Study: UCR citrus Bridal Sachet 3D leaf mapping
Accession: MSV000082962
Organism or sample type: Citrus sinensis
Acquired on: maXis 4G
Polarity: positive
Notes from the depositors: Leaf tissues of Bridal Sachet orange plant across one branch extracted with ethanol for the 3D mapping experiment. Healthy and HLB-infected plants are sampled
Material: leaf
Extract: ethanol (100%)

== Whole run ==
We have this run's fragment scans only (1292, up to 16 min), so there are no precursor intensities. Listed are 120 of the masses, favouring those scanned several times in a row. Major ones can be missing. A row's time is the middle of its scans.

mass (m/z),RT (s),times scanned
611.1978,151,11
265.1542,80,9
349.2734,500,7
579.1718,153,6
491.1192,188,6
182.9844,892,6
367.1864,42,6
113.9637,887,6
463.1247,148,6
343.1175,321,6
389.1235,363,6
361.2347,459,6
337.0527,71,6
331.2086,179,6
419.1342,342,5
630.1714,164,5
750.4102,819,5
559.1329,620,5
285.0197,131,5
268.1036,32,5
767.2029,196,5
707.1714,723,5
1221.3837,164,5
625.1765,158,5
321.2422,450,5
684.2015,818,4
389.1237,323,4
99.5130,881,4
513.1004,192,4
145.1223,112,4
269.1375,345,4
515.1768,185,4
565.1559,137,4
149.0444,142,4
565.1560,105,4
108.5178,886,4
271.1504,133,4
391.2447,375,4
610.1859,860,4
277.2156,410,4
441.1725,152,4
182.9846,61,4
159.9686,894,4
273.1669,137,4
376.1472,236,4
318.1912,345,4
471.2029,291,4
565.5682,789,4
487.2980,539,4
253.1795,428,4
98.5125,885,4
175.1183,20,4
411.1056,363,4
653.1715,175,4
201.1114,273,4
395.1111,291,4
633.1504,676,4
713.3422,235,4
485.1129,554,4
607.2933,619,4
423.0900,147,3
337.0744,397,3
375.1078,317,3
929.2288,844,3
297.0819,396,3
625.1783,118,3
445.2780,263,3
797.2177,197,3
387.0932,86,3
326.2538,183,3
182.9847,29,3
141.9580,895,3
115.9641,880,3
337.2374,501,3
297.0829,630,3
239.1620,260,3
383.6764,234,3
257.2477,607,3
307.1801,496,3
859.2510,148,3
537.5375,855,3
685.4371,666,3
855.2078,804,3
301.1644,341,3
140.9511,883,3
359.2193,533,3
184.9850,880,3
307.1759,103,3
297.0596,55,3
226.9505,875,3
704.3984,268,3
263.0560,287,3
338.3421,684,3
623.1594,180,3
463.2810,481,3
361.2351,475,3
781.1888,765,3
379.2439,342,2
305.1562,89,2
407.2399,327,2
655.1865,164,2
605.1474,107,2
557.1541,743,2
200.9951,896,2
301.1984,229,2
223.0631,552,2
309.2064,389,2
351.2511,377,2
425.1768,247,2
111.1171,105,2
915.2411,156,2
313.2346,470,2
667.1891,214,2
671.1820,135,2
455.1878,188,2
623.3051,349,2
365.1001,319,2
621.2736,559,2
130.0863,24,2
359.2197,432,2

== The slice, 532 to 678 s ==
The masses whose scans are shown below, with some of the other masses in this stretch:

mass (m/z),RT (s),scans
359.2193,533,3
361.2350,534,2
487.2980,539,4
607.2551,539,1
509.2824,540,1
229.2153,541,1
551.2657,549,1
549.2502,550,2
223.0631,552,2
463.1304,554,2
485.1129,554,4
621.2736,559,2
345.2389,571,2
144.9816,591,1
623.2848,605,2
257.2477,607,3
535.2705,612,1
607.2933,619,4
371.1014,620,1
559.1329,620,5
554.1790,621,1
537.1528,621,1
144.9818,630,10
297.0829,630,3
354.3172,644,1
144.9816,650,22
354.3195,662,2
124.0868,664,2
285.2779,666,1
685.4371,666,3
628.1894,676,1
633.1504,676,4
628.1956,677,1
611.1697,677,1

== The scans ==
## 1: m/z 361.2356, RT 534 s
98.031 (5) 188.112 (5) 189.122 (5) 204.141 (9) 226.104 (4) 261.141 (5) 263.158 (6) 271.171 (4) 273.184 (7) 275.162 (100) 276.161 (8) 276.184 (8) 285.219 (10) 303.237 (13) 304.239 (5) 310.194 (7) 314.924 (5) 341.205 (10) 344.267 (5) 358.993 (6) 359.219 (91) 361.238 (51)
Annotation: Best ion formula, uncertain: C22H33O4+. A better scan would help confirm this.

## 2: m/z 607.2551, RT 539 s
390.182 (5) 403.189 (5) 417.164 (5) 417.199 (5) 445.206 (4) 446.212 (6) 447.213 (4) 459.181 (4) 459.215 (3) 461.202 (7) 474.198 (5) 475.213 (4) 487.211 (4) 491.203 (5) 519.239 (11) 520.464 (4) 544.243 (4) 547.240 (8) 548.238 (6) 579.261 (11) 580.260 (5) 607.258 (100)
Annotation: Best ion formula, uncertain: C35H35N4O6+. A better scan would help confirm this.
Fragment ions:
446.212 C31H28NO2+
475.213 C30H27N4O2+
519.239 C32H31N4O3+ (C3H4O3 lost)
579.261 C34H35N4O5+ (CO lost)
607.258 C35H35N4O6+ (precursor)

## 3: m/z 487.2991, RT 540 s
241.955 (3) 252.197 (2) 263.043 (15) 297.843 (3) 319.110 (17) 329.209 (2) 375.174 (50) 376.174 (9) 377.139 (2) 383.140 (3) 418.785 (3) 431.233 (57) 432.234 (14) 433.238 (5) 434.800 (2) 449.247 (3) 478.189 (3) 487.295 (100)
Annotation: Best ion formula, uncertain: C29H44O4P+. Class: Organic phosphoric acids and derivatives. A better scan would help confirm this.
Chance of each structure for C29H43O4P [M+H]+:
CC(C)(C)c1cc2c(c(C(C)(C)C)c1)OP(=O)(O)Oc1c(cc(C(C)(C)C)cc1C(C)(C)C)C2, p=0.30
CC(C)(C)c1cc(C(C)(C)C)c2cc1Cc1cc(c(C(C)(C)C)cc1C(C)(C)C)OP(=O)(O)O2, p=0.05
COP1(=O)Oc2c(cc(C(C)(C)C)cc2C(C)(C)C)-c2cc(C(C)(C)C)cc(C(C)(C)C)c2O1, p=0.04
CC(C)(C)c1cc2c(cc1C(C)(C)C)OP(=O)(O)Oc1cc(C(C)(C)C)c(C(C)(C)C)cc1C2, p=0.03
other, p=0.58
Fragment ions:
263.043 C13H12O4P+
319.110 C17H20O4P+
375.174 C21H28O4P+
431.233 C25H36O4P+ (C4H8 lost)
487.295 C29H44O4P+ (precursor)

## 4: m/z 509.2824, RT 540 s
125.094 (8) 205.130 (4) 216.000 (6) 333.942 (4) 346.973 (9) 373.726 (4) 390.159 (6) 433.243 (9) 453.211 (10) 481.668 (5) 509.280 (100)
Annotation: Best ion formula, uncertain: C29H43NaO4P+. Another ion of the same compound would help confirm this.

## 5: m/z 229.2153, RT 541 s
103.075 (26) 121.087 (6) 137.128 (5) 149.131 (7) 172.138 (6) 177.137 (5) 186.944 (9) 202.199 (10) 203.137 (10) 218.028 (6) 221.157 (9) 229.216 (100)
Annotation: Ion C14H29O2+, likely [M+H]+ of C14H28O2; structure open.

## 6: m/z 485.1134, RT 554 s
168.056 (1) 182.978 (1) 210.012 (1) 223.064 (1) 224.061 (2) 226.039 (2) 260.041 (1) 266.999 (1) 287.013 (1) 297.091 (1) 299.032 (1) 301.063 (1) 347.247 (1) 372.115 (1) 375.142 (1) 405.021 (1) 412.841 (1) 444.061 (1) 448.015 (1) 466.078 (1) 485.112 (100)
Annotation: Best ion formula, uncertain: C23H21F3N2NaO3S+. Another ion of the same compound would help confirm this.

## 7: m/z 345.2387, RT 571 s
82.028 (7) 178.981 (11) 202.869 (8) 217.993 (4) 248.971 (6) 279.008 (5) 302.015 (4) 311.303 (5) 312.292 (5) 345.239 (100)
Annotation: Ion formula C20H34NaO3+; adduct and structure open. Another ion of the same compound would help confirm this.

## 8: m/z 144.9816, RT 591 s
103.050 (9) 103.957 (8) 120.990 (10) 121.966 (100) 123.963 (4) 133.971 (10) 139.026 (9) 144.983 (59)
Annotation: Best ion formula, uncertain: C5H2N2NaS+. A better scan would help confirm this. Some main peaks are unassigned, so the spectrum may be mixed.

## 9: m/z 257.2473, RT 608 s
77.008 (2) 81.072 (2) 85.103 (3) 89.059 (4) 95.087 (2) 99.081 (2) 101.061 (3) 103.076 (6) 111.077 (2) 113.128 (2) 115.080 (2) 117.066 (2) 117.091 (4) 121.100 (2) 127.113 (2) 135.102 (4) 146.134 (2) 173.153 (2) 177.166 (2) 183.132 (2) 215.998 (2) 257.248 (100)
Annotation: Ion formula C16H33O2+; adduct and structure open.

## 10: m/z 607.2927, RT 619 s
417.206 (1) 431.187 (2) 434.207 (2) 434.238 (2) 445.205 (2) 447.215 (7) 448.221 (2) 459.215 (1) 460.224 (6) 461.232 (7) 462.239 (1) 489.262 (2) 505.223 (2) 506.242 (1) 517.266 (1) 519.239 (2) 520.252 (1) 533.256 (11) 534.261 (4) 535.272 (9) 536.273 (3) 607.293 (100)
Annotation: Ion C36H39N4O5+, likely [M+H]+ of C36H38N4O5; structure open. Class: Tetrapyrroles and derivatives.
Fragment ions:
434.238 C26H32N3O3+
461.232 C30H29N4O+
505.223 C31H29N4O3+
506.242 C32H32N3O3+
519.239 C32H31N4O3+ (C4H8O2 lost)
533.256 C33H33N4O3+ (C3H6O2 lost)
535.272 C33H35N4O3+ (C3H4O2 lost)
607.293 C36H39N4O5+ (precursor)

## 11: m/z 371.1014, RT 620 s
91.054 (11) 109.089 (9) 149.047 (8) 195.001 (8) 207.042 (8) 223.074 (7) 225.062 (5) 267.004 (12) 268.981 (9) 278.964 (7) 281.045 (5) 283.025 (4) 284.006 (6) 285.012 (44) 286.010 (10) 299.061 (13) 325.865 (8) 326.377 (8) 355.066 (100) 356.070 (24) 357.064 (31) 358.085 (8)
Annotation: Reads as siloxane background ion.

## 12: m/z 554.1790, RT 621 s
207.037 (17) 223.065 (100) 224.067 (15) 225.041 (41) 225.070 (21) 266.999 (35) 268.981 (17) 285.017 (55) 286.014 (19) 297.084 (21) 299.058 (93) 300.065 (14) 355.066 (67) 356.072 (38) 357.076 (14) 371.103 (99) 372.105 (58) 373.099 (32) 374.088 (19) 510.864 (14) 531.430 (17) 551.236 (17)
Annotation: Reads as siloxane background ion.

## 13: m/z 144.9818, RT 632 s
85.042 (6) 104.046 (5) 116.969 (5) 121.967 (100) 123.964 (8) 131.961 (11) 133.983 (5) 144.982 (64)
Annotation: Reads as inorganic or metal-containing ion.

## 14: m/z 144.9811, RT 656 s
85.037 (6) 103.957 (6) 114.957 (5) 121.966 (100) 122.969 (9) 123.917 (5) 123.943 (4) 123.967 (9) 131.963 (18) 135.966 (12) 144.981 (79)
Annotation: Reads as inorganic or metal-containing ion.

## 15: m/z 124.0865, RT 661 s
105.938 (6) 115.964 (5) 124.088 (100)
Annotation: Best ion formula, uncertain: C6H10N3+. A better scan would help confirm this.

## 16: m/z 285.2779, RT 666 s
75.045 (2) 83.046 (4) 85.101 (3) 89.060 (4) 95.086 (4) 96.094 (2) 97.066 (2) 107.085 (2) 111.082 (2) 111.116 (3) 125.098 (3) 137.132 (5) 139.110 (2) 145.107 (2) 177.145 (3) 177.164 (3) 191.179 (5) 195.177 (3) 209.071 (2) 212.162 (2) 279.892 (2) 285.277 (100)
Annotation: Best ion formula, uncertain: C18H37O2+.

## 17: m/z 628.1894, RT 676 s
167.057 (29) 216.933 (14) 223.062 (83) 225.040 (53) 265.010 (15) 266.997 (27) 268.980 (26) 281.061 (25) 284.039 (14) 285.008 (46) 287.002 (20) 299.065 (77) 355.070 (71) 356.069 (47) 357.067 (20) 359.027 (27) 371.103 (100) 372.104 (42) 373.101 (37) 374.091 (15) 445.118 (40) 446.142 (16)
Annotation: Reads as siloxane background ion.

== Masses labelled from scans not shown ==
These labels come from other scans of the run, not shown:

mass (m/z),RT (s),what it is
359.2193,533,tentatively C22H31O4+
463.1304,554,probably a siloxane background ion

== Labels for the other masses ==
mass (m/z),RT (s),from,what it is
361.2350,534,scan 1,tentatively C22H33O4+
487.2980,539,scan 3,tentatively C29H44O4P+
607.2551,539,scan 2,tentatively C35H35N4O6+
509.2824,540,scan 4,tentatively C29H43NaO4P+
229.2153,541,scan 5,probably C14H28O2 [M+H]+
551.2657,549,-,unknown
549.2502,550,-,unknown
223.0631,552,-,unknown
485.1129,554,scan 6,tentatively C23H21F3N2NaO3S+
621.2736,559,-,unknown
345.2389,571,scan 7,probably C20H34NaO3+
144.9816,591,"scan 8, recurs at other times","tentatively C5H2N2NaS+ (the spectrum may be mixed) (perhaps background, or a peak's tail)"
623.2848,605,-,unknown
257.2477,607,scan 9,probably C16H33O2+
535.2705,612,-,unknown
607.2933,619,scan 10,probably C36H38N4O5 [M+H]+
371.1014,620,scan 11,probably a siloxane background ion
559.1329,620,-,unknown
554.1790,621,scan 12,probably a siloxane background ion
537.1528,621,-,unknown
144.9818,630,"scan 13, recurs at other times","probably an inorganic or metal-containing ion (perhaps background, or a peak's tail)"
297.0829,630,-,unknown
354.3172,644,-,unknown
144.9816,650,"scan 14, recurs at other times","probably an inorganic or metal-containing ion (perhaps background, or a peak's tail)"
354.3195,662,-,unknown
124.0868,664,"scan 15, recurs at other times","tentatively C6H10N3+ (perhaps background, or a peak's tail)"
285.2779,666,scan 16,tentatively C18H37O2+
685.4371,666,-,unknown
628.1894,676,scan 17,probably a siloxane background ion
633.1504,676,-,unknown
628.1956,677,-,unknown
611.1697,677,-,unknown